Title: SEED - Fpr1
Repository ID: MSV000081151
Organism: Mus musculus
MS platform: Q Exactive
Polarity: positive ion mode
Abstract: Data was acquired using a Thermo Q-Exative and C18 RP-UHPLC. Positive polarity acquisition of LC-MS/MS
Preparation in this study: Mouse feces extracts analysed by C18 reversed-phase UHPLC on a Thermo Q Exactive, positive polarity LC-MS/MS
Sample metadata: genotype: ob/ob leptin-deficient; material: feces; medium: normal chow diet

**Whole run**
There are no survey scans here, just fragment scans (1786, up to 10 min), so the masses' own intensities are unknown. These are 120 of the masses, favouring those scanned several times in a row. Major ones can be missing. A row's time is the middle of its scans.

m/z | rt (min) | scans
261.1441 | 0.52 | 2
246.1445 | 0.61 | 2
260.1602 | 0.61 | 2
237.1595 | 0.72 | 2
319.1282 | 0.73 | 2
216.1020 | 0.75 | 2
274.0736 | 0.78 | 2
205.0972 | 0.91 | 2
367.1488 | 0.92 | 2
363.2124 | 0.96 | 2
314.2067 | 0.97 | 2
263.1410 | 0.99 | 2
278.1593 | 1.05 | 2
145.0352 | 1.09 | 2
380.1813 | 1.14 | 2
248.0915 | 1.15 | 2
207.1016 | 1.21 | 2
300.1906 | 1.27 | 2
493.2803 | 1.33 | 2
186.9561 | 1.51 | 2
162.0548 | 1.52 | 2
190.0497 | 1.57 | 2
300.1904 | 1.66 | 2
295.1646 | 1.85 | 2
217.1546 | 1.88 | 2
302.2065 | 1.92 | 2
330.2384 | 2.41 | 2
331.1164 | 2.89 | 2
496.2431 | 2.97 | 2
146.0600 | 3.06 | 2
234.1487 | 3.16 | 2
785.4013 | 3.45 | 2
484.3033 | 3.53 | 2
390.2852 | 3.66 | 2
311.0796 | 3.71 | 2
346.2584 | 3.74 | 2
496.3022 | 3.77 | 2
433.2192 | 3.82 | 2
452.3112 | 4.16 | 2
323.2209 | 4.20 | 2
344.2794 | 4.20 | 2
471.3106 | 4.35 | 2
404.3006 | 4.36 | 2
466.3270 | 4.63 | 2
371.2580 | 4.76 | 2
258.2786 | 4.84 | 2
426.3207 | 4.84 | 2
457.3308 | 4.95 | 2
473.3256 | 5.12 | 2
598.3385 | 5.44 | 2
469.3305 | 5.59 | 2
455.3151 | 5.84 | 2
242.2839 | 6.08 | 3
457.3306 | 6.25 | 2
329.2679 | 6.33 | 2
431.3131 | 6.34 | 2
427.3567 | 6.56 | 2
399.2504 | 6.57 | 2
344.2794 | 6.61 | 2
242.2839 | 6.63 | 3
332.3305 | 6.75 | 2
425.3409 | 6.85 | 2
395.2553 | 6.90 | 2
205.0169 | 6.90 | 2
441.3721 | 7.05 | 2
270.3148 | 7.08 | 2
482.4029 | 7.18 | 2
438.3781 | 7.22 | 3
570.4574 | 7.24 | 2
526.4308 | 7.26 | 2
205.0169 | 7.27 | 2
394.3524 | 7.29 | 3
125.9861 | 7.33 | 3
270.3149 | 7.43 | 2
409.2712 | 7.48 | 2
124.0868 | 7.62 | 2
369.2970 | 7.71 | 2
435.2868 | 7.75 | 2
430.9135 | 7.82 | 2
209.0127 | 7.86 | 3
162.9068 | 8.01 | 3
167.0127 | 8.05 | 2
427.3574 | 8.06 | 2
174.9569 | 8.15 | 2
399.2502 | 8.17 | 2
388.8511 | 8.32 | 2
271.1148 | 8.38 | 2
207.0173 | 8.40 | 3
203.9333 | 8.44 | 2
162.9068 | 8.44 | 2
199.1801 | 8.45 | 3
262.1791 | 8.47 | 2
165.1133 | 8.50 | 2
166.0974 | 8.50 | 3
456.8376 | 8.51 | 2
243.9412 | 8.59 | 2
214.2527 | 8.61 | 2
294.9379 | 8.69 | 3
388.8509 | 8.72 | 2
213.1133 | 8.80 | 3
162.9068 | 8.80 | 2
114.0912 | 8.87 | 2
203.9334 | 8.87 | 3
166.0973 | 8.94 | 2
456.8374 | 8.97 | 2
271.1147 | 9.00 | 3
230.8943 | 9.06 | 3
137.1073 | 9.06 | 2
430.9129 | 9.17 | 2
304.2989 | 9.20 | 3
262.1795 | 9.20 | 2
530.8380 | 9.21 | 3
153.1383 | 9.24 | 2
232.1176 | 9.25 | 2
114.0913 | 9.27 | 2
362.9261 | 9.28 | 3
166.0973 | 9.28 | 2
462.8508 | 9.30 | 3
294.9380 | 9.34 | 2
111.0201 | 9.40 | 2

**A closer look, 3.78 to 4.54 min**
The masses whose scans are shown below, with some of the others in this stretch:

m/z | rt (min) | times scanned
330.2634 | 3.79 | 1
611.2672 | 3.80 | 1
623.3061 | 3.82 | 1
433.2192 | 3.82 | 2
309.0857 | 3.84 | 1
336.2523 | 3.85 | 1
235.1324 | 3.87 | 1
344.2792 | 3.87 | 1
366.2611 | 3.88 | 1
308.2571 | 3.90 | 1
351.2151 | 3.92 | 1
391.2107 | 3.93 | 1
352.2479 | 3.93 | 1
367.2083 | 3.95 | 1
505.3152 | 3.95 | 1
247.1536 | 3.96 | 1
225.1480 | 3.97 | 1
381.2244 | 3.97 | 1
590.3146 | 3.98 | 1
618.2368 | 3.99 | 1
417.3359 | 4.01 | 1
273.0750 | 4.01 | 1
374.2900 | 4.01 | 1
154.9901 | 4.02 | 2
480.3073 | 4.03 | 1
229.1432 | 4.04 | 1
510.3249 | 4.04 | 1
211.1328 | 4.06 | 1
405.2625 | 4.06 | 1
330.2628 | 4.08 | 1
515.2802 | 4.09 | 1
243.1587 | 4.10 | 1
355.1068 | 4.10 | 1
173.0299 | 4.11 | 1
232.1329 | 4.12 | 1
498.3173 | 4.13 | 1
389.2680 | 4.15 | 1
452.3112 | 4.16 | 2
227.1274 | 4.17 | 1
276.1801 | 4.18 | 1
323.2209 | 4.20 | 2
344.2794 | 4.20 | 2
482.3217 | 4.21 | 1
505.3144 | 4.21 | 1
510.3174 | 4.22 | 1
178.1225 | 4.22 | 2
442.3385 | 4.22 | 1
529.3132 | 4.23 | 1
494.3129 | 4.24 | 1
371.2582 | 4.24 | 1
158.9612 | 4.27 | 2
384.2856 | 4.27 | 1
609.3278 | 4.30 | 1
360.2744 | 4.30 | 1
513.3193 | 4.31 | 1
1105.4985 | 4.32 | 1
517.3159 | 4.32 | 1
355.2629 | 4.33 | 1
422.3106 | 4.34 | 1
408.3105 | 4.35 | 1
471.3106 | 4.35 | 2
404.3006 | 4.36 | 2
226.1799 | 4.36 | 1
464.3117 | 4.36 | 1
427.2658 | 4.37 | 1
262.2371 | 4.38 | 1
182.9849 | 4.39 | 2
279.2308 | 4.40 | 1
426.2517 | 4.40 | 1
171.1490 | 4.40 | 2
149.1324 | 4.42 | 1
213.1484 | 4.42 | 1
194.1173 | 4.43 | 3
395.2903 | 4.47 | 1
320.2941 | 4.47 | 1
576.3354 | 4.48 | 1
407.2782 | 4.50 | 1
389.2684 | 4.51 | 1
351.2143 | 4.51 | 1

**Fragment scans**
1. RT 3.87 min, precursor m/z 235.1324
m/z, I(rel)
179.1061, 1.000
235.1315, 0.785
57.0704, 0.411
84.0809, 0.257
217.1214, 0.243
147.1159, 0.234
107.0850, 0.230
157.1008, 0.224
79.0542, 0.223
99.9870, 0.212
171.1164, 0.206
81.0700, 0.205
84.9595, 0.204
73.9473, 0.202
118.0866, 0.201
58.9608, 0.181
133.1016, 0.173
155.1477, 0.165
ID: Losses from the precursor: H2O to 217.1214, CH2O2 + H2O to 171.1164. Small ions: 171.1164 C13H15+, 157.1008 C12H13+, 133.1016 C10H13+, 107.0850 C8H11+, 84.0809 C5H10N+, 81.0700 C6H9+, 79.0542 C6H7+, 57.0704 C4H9+. Possible markers: 84.0809 (lysine or pipecolate immonium). No confident formula. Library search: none.

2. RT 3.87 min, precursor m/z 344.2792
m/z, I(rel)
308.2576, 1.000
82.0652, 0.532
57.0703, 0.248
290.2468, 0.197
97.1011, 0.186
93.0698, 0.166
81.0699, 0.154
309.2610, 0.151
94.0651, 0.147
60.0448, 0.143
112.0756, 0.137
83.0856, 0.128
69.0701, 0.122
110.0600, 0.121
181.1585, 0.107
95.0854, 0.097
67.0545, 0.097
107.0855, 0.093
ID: The ion is C19H38NO4+.
Fragment ions: 308.2576 C19H34NO2+; 290.2468 C19H32NO+; 181.1585 C12H21O+; 112.0756 C6H10NO+; 110.0600 C6H8NO+; 107.0855 C8H11+; 97.1011 C7H13+; 95.0854 C7H11+; 94.0651 C6H8N+; 93.0698 C7H9+; 83.0856 C6H11+; 82.0652 C5H8N+; 81.0699 C6H9+; 69.0701 C5H9+; 67.0545 C5H7+; 60.0448 C2H6NO+; 57.0703 C4H9+

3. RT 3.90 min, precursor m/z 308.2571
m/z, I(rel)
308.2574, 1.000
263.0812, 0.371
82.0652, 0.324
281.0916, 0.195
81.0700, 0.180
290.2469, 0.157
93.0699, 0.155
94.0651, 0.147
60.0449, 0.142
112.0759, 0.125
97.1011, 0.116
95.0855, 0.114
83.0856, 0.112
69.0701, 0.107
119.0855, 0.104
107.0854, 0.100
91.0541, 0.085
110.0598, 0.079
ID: Losses from the precursor: H2O to 290.2469. Small ions: 119.0855 C9H11+, 112.0759 C6H10NO+, 110.0598 C6H8NO+, 107.0854 C8H11+, 97.1011 C7H13+, 95.0855 C7H11+, 94.0651 C6H8N+, 93.0699 C7H9+, 91.0541 C7H7+, 83.0856 C6H11+, 82.0652 C5H8N+, 81.0700 C6H9+, 69.0701 C5H9+, 60.0449 C2H6NO+. Possible markers: 91.0541 (benzyl or tropylium). No confident formula. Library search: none.

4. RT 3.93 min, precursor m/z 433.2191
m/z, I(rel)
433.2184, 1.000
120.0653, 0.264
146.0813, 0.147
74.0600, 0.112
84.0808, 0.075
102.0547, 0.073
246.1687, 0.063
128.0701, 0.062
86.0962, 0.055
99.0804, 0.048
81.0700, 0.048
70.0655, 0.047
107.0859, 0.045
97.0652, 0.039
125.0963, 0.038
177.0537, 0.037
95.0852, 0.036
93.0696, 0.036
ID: Small ions: 146.0813 C6H12NO3+, 125.0963 C8H13O+, 120.0653 C4H10NO3+, 107.0859 C8H11+, 102.0547 C4H8NO2+, 99.0804 C6H11O+, 97.0652 C6H9O+, 95.0852 C7H11+, 93.0696 C7H9+, 86.0962 C5H12N+, 84.0808 C5H10N+, 81.0700 C6H9+, 74.0600 C3H8NO+, 70.0655 C4H8N+. Possible markers: 86.0962 (leucine or isoleucine immonium), 84.0808 (lysine or pipecolate immonium), 70.0655 (proline immonium). No confident formula. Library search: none.

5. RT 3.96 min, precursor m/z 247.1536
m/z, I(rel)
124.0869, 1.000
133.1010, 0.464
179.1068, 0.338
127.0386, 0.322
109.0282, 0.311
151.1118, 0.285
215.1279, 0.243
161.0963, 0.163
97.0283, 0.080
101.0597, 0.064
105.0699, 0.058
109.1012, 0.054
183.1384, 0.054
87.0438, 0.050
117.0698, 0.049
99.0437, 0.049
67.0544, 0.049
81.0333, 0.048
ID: Ion C12H23O5+, likely [M+H]+ of C12H22O5; structure open.
Fragment ions: 215.1279 C11H19O4+; 183.1384 C11H19O2+; 179.1068 C11H15O2+; 161.0963 C11H13O+; 151.1118 C10H15O+; 133.1010 C10H13+; 127.0386 C6H7O3+; 117.0698 C9H9+; 109.1012 C8H13+; 109.0282 C6H5O2+; 105.0699 C8H9+; 101.0597 C5H9O2+; 99.0437 C5H7O2+; 97.0283 C5H5O2+; 87.0438 C4H7O2+; 81.0333 C5H5O+; 67.0544 C5H7+

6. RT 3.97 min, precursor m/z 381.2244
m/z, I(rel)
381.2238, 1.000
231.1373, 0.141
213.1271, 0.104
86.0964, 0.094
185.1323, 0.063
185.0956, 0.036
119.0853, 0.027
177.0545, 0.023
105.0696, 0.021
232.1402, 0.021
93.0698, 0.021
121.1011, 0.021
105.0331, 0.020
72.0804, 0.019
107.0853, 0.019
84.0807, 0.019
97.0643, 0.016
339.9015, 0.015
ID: Small ions: 121.1011 C9H13+, 119.0853 C9H11+, 107.0853 C8H11+, 105.0696 C8H9+, 93.0698 C7H9+, 86.0964 C5H12N+, 84.0807 C5H10N+, 72.0804 C4H10N+. Possible markers: 86.0964 (leucine or isoleucine immonium). No confident formula. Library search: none.

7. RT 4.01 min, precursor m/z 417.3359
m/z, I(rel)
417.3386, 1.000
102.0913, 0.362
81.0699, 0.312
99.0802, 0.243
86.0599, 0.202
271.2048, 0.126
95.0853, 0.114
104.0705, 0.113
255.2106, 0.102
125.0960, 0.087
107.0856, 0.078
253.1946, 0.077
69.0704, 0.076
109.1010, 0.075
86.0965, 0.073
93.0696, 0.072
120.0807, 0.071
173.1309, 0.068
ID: Small ions: 125.0960 C8H13O+, 120.0807 C8H10N+, 109.1010 C8H13+, 107.0856 C8H11+, 104.0705 C4H10NO2+, 102.0913 C5H12NO+, 99.0802 C6H11O+, 95.0853 C7H11+, 93.0696 C7H9+, 86.0965 C5H12N+, 86.0599 C4H8NO+, 81.0699 C6H9+, 69.0704 C5H9+. Possible markers: 120.0807 (phenylalanine immonium), 86.0965 (leucine or isoleucine immonium). No confident formula. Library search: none.

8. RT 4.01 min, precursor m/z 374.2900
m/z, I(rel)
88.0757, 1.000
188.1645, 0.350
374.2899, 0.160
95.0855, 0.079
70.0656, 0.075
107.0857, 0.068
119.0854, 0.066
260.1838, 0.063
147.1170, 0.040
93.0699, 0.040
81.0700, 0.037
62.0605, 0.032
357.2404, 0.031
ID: Ion C20H40NO5+, likely [M+H]+ of C20H39NO5; structure open.
Fragment ions: 374.2899 C20H40NO5+ (precursor); 188.1645 C10H22NO2+; 147.1170 C11H15+; 119.0854 C9H11+; 107.0857 C8H11+; 95.0855 C7H11+; 88.0757 C4H10NO+; 70.0656 C4H8N+

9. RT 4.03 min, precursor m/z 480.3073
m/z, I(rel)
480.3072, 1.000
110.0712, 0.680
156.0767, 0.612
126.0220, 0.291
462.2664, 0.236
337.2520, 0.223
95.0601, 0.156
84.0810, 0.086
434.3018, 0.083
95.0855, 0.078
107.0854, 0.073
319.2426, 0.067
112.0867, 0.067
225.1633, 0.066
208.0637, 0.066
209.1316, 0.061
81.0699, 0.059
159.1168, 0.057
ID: Tentative composition C23H47NO7P+. The call may need more than this one scan.

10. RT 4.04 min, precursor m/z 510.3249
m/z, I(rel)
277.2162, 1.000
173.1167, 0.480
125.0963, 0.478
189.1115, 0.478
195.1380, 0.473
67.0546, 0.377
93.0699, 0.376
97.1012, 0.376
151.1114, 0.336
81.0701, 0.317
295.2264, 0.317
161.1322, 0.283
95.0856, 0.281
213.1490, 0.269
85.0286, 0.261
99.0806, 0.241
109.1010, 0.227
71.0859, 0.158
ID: Ion C24H48NO10+, likely [M+NH4]+ of C24H44O10; structure open.
Fragment ions: 277.2162 C18H29O2+; 213.1490 C12H21O3+; 195.1380 C12H19O2+; 189.1115 C9H17O4+; 173.1167 C9H17O3+; 161.1322 C12H17+; 151.1114 C10H15O+; 125.0963 C8H13O+; 109.1010 C8H13+; 99.0806 C6H11O+; 97.1012 C7H13+; 95.0856 C7H11+; 93.0699 C7H9+; 85.0286 C4H5O2+; 81.0701 C6H9+; 71.0859 C5H11+; 67.0546 C5H7+

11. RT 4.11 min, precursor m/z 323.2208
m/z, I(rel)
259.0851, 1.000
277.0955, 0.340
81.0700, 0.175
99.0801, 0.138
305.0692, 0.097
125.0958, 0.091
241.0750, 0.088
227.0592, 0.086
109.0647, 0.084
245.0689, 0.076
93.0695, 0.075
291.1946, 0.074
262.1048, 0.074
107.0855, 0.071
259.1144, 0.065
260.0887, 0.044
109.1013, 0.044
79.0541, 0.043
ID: The ion is C19H31O4+. A better scan would help confirm this. Much of the strong signal is not assigned to this ion.

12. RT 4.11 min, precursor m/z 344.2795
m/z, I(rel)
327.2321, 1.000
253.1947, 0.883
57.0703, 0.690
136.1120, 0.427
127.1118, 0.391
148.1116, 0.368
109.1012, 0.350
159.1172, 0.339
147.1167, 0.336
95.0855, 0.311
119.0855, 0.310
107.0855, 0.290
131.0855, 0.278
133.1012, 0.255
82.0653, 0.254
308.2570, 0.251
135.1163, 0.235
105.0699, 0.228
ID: Tentative composition C19H38NO4+. A better scan would help confirm this.
Fragment ions: 308.2570 C19H34NO2+; 159.1172 C12H15+; 148.1116 C10H14N+; 147.1167 C11H15+; 136.1120 C9H14N+; 135.1163 C10H15+; 133.1012 C10H13+; 131.0855 C10H11+; 127.1118 C8H15O+; 119.0855 C9H11+; 109.1012 C8H13+; 107.0855 C8H11+; 105.0699 C8H9+; 95.0855 C7H11+; 82.0653 C5H8N+; 57.0703 C4H9+

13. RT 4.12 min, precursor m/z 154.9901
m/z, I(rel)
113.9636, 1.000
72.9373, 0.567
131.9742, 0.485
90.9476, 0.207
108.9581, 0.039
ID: Likely inorganic or metal-containing ion.

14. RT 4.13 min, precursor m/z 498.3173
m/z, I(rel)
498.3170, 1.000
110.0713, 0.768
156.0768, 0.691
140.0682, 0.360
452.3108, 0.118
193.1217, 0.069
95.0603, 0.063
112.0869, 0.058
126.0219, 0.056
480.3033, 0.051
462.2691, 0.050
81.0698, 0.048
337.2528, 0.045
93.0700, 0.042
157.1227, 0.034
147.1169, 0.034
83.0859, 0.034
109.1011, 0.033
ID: Losses from the precursor: CH2O2 to 452.3108. Small ions: 156.0768 C6H10N3O2+, 112.0869 C5H10N3+, 110.0713 C5H8N3+, 95.0603 C5H7N2+, 93.0700 C7H9+, 81.0698 C6H9+. Possible markers: 110.0713 (histidine immonium). No confident formula. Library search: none.

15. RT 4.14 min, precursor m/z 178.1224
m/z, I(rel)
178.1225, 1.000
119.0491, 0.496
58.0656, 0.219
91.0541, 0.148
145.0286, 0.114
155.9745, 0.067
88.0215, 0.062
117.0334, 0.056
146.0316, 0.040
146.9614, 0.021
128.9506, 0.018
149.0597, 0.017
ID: The ion is C11H16NO+. A better scan would help confirm this.
Fragment ions: 178.1225 C11H16NO+ (precursor); 119.0491 C8H7O+; 91.0541 C7H7+; 58.0656 C3H8N+

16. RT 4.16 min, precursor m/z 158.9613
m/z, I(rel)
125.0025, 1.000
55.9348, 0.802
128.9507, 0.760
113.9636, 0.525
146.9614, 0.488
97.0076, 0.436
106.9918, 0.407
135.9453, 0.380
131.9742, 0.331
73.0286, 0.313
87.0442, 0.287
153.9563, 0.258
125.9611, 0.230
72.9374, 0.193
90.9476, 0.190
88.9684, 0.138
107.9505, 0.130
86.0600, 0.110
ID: Likely salt cluster ion.

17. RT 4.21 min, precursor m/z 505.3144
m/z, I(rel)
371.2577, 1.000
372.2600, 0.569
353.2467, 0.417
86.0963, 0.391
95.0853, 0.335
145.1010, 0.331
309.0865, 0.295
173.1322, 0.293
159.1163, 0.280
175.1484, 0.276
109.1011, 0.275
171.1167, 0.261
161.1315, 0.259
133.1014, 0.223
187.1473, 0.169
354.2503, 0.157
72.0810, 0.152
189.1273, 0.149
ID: Small ions: 173.1322 C13H17+, 171.1167 C13H15+, 159.1163 C12H15+, 145.1010 C11H13+, 133.1014 C10H13+, 109.1011 C8H13+, 95.0853 C7H11+, 86.0963 C5H12N+, 72.0810 C4H10N+. Possible markers: 86.0963 (leucine or isoleucine immonium). No confident formula. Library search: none.

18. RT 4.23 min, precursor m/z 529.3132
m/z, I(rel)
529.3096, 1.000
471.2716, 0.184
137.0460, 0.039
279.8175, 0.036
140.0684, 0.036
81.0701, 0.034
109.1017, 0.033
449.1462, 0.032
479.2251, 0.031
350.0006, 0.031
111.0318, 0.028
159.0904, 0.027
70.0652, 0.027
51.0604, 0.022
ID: Small ions: 137.0460 C5H5N4O+, 109.1017 C8H13+, 81.0701 C6H9+, 70.0652 C4H8N+. No confident formula. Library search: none.

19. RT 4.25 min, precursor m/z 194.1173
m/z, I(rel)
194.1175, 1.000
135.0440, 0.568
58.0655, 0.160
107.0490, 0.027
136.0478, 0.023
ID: [M]+ of C11H16NO2; best candidate, uncertain: (4-carboxyphenyl)methyl-trimethylazanium, C[N+](C)(C)Cc1ccc(C(=O)O)cc1.
Fragment ions: 194.1175 C11H16NO2+ (precursor); 135.0440 C8H7O2+; 107.0490 C7H7O+; 58.0655 C3H8N+
Ranked candidates for C11H16NO2 [M]+: (4-carboxyphenyl)methyl-trimethylazanium, C[N+](C)(C)Cc1ccc(C(=O)O)cc1: 58%; (3-carboxyphenyl)methyl-trimethylazanium, C[N+](C)(C)Cc1cccc(C(=O)O)c1: 6%; none of these: 36%

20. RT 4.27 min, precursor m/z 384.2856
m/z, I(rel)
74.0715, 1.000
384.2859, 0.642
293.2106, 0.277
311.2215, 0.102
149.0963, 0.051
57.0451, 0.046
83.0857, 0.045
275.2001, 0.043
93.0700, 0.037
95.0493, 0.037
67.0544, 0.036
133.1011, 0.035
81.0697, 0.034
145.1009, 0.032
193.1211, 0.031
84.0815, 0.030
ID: Tentative composition C20H38N3O4+.
Fragment ions: 384.2859 C20H38N3O4+ (precursor); 311.2215 C18H31O4+; 293.2106 C18H29O3+; 275.2001 C18H27O2+; 149.0963 C10H13O+; 83.0857 C6H11+; 57.0451 C2H5N2+

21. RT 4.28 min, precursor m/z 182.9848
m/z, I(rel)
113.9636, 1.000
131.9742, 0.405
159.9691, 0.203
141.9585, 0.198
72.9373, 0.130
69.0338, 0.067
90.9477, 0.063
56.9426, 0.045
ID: Likely inorganic or metal-containing ion.

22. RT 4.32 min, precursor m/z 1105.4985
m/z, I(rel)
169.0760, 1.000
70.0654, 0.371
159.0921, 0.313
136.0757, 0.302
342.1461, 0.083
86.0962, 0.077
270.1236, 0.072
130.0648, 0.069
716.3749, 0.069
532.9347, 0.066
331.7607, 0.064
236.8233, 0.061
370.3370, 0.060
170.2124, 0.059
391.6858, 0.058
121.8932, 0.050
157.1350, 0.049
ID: Small ions: 159.0921 C10H11N2+, 136.0757 C8H10NO+, 130.0648 C9H8N+, 86.0962 C5H12N+, 70.0654 C4H8N+. Possible markers: 159.0921 (tryptophan immonium), 136.0757 (tyrosine immonium), 70.0654 (proline immonium). No confident formula. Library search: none.

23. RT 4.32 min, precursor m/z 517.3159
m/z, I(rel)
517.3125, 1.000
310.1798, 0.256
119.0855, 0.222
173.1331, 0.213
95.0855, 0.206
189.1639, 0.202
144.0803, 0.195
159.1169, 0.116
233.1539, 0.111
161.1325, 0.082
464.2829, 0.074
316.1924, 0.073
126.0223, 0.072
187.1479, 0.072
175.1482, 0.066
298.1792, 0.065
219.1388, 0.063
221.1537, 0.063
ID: Small ions: 173.1331 C13H17+, 161.1325 C12H17+, 159.1169 C12H15+, 144.0803 C10H10N+, 119.0855 C9H11+, 95.0855 C7H11+. No confident formula. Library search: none.

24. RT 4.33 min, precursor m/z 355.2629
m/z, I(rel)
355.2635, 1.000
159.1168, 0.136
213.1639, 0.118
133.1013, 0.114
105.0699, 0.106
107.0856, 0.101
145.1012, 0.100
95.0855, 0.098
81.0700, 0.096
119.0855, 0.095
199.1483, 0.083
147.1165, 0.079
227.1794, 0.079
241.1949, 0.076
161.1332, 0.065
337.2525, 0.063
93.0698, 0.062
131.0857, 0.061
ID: The ion is C24H35O2+. Likely class: Steroids and steroid derivatives. May be an in-source fragment.
Fragment ions: 355.2635 C24H35O2+ (precursor); 337.2525 C24H33O+; 241.1949 C18H25+; 227.1794 C17H23+; 213.1639 C16H21+; 199.1483 C15H19+; 161.1332 C12H17+; 159.1168 C12H15+; 147.1165 C11H15+; 145.1012 C11H13+; 133.1013 C10H13+; 131.0857 C10H11+; 119.0855 C9H11+; 107.0856 C8H11+; 105.0699 C8H9+; 95.0855 C7H11+; 93.0698 C7H9+; 81.0700 C6H9+

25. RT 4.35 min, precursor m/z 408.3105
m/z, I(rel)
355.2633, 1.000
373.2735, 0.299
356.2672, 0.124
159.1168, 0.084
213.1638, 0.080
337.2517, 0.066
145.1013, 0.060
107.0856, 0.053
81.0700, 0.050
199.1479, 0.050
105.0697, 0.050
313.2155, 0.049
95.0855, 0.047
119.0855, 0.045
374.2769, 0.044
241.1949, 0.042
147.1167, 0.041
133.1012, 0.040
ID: Tentatively 7alpha-hydroxy-3-oxo-5beta-cholan-24-oate, CC(CCC(=O)O)C1CCC2C3C(O)CC4CC(=O)CCC4(C)C3CCC12C or a related isomer (C24H38O4, [M+NH4]+).
Fragment ions: 373.2735 C24H37O3+; 355.2633 C24H35O2+; 337.2517 C24H33O+; 313.2155 C21H29O2+; 213.1638 C16H21+; 199.1479 C15H19+; 159.1168 C12H15+; 147.1167 C11H15+; 145.1013 C11H13+; 119.0855 C9H11+; 107.0856 C8H11+; 105.0697 C8H9+; 95.0855 C7H11+; 81.0700 C6H9+

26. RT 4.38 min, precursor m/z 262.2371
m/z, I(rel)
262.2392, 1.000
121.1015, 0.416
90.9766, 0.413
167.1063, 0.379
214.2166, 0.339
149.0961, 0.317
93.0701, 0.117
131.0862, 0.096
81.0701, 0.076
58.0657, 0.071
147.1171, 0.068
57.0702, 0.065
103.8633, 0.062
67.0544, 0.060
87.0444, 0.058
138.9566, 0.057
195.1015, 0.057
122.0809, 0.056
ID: The ion is C14H32NO3+. A better scan would help confirm this.

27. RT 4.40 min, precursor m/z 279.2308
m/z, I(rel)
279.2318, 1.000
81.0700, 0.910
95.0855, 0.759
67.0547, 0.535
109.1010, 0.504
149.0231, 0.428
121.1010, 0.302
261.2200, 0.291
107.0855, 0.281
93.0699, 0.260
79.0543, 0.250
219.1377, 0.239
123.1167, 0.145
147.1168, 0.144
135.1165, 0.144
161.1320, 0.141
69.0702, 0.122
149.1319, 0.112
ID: The ion is C18H31O2+.
Fragment ions: 279.2318 C18H31O2+ (precursor); 161.1320 C12H17+; 149.1319 C11H17+; 147.1168 C11H15+; 135.1165 C10H15+; 123.1167 C9H15+; 121.1010 C9H13+; 109.1010 C8H13+; 107.0855 C8H11+; 95.0855 C7H11+; 93.0699 C7H9+; 81.0700 C6H9+; 79.0543 C6H7+; 69.0702 C5H9+; 67.0547 C5H7+

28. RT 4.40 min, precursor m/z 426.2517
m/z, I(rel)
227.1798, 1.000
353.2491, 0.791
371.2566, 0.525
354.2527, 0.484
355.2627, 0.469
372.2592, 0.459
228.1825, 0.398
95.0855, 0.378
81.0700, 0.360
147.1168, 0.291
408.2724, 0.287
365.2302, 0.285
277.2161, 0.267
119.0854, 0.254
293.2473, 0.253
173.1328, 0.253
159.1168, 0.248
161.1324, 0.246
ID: Small ions: 173.1328 C13H17+, 161.1324 C12H17+, 159.1168 C12H15+, 147.1168 C11H15+, 119.0854 C9H11+, 95.0855 C7H11+, 81.0700 C6H9+. No confident formula. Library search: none.

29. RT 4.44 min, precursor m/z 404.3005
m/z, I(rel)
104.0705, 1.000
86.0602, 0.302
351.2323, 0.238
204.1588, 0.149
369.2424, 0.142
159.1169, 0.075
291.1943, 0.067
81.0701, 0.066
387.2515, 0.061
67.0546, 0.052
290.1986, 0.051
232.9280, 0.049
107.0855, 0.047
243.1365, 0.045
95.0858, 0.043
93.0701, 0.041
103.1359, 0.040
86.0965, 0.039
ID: Tentative composition C21H42NO6+. This ion alone may not settle the call.
Fragment ions: 291.1943 C18H27O3+; 204.1588 C10H22NO3+; 159.1169 C12H15+; 107.0855 C8H11+; 104.0705 C4H10NO2+; 95.0858 C7H11+; 93.0701 C7H9+; 86.0602 C4H8NO+; 81.0701 C6H9+; 67.0546 C5H7+

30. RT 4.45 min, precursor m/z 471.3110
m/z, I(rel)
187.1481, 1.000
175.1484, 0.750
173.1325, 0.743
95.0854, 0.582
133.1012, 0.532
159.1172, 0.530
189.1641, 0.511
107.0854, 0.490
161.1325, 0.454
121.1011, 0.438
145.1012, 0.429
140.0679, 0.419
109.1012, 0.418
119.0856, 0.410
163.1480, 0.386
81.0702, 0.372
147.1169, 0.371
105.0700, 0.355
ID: Ion C29H43O5+, likely [M+H]+ of C29H42O5; structure open.
Fragment ions: 189.1641 C14H21+; 187.1481 C14H19+; 175.1484 C13H19+; 173.1325 C13H17+; 163.1480 C12H19+; 161.1325 C12H17+; 159.1172 C12H15+; 147.1169 C11H15+; 145.1012 C11H13+; 133.1012 C10H13+; 121.1011 C9H13+; 119.0856 C9H11+; 109.1012 C8H13+; 107.0854 C8H11+; 105.0700 C8H9+; 95.0854 C7H11+; 81.0702 C6H9+

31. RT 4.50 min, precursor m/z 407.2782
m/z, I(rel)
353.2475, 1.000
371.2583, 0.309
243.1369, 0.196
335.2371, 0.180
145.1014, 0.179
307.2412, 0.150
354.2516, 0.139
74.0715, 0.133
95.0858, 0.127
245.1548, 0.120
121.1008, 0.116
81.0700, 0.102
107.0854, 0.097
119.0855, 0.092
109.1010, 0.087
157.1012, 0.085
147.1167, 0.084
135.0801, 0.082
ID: Level 3: C24H38O5 | [M+H]+ | 3-alpha-7-beta-12-keto or isomer | CC(CCC(=O)O)C1CCC2C3C(O)CC4CC(O)CCC4(C)C3CC(=O)C12C.
Fragment ions: 371.2583 C24H35O3+; 353.2475 C24H33O2+; 335.2371 C24H31O+; 307.2412 C23H31+; 157.1012 C12H13+; 147.1167 C11H15+; 145.1014 C11H13+; 121.1008 C9H13+; 119.0855 C9H11+; 109.1010 C8H13+; 107.0854 C8H11+; 95.0858 C7H11+; 81.0700 C6H9+

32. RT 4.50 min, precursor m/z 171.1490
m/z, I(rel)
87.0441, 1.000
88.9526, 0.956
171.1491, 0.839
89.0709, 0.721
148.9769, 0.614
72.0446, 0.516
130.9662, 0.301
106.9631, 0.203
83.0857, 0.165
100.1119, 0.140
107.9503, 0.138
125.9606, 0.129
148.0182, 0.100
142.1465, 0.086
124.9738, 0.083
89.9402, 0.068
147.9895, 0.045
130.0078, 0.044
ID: Ion C9H19N2O+, likely [M+H]+ of C9H18N2O; structure open. Much of the strong signal is not assigned to this ion.

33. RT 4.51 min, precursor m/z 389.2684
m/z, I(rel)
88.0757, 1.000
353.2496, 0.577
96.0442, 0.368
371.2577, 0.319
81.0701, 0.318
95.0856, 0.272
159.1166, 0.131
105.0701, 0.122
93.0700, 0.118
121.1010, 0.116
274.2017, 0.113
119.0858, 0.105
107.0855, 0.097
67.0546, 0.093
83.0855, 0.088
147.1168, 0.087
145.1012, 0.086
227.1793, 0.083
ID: Appears at about the same time as scan 31, and the two masses fit one molecule, C24H38O5, as [M+H]+ there and [M+H-H2O]+ here. So this ion is probably C24H37O4+.

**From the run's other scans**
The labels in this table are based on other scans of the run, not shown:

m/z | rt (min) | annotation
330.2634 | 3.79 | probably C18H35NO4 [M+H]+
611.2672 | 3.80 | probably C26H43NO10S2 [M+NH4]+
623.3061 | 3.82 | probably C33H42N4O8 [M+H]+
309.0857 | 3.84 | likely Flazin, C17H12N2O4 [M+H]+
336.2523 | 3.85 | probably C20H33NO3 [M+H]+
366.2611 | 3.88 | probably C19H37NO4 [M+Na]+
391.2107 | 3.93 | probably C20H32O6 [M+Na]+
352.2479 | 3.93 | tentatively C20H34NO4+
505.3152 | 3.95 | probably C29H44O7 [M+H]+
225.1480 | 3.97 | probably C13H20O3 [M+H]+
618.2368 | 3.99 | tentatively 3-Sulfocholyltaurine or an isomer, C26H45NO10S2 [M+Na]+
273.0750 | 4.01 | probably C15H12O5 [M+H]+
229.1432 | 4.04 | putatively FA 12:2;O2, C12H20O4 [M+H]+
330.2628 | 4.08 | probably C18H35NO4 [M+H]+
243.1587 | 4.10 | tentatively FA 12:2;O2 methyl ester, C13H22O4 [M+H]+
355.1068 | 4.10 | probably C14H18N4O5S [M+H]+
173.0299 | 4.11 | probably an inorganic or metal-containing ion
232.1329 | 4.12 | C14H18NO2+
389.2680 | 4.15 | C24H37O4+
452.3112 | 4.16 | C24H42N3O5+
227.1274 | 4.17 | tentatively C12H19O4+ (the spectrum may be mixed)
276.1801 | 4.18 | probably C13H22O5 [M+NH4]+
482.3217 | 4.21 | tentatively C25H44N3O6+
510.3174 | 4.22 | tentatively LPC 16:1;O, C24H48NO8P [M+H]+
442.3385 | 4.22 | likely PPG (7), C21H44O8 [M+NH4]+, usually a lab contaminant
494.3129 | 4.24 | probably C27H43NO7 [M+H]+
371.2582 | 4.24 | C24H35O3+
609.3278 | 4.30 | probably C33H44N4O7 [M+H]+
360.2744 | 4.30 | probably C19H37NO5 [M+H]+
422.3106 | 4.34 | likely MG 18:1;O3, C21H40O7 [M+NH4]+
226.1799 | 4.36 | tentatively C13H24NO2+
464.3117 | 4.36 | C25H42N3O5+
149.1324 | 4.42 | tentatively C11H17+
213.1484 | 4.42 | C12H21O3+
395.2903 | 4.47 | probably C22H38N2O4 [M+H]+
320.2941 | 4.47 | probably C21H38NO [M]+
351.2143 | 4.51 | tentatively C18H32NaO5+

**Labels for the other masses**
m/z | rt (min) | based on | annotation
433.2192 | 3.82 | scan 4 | unassigned
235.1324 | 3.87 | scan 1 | unassigned
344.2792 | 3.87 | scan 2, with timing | probably [M+H]+ of the molecule that gives 366.2611 (C19H37NO4)
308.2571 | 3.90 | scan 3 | unassigned
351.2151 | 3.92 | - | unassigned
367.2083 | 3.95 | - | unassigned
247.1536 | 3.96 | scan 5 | probably C12H22O5 [M+H]+
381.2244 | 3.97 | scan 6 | unassigned
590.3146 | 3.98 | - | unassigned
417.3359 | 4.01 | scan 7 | unassigned
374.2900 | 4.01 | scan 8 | probably C20H39NO5 [M+H]+
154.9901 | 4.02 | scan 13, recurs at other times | probably an inorganic or metal-containing ion (perhaps background, or a peak's tail)
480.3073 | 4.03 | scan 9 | tentatively C23H47NO7P+
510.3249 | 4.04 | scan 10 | probably C24H44O10 [M+NH4]+
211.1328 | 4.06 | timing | probably [M+H-H2O]+ of the molecule that gives 229.1432 (putatively FA 12:2;O2)
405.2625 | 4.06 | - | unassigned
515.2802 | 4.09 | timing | probably [M+Na]+ of the molecule that gives 510.3249 (C24H44O10)
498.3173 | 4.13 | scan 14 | unassigned
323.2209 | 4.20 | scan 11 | probably C19H31O4+ (the spectrum may be mixed)
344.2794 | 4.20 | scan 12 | tentatively C19H38NO4+
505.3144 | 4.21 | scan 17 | unassigned
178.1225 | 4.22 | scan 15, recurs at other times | probably C11H16NO+ (perhaps background, or a peak's tail)
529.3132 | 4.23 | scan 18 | unassigned
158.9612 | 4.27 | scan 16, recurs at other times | probably a salt cluster ion (perhaps background, or a peak's tail)
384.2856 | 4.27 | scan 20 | tentatively C20H38N3O4+
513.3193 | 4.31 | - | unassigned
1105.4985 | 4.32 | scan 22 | unassigned
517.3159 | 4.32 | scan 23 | unassigned
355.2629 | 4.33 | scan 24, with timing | probably [M+H-2H2O]+ of the molecule that gives 408.3105 (tentatively 7alpha-hydroxy-3-oxo-5beta-cholan-24-oate or an isomer)
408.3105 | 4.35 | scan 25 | tentatively 7alpha-hydroxy-3-oxo-5beta-cholan-24-oate or an isomer, C24H38O4 [M+NH4]+
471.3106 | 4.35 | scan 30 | probably C29H42O5 [M+H]+
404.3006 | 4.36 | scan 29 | tentatively C21H42NO6+
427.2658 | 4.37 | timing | probably [M+Na]+ of the molecule that gives 422.3106 (likely MG 18:1;O3)
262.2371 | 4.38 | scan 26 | probably C14H32NO3+
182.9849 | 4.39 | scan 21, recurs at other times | probably an inorganic or metal-containing ion (perhaps background, or a peak's tail)
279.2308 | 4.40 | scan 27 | C18H31O2+
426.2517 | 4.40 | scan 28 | unassigned
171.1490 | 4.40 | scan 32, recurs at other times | probably C9H18N2O [M+H]+ (the spectrum may be mixed) (perhaps background, or a peak's tail)
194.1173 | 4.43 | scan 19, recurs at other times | tentatively (4-carboxyphenyl)methyl-trimethylazanium, C11H16NO2 [M]+, usually a lab contaminant (perhaps background, or a peak's tail)
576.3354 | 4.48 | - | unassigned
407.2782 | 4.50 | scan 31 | tentatively 3-alpha-7-beta-12-keto or an isomer, C24H38O5 [M+H]+
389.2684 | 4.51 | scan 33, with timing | probably [M+H-H2O]+ of the molecule that gives 407.2782 (tentatively 3-alpha-7-beta-12-keto or an isomer)

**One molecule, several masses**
- At 3.88 min, 2 masses probably come from one molecule, C19H37NO4: 366.2611 [M+Na]+ and 344.2792 [M+H]+.
- At 4.04 min, 2 masses probably come from one molecule, putatively FA 12:2;O2 (C12H20O4): 229.1432 [M+H]+ and 211.1328 [M+H-H2O]+.
- At 4.04 min, 2 masses probably come from one molecule, C24H44O10: 510.3249 [M+NH4]+ and 515.2802 [M+Na]+.
- At 4.34 min, 2 masses probably come from one molecule, likely MG 18:1;O3 (C21H40O7): 422.3106 [M+NH4]+ and 427.2658 [M+Na]+.
- At 4.35 min, 2 masses probably come from one molecule, tentatively 7alpha-hydroxy-3-oxo-5beta-cholan-24-oate or an isomer (C24H38O4): 408.3105 [M+NH4]+ and 355.2629 [M+H-2H2O]+.
- At 4.50 min, 2 masses probably come from one molecule, tentatively 3-alpha-7-beta-12-keto or an isomer (C24H38O5): 407.2782 [M+H]+ and 389.2684 [M+H-H2O]+.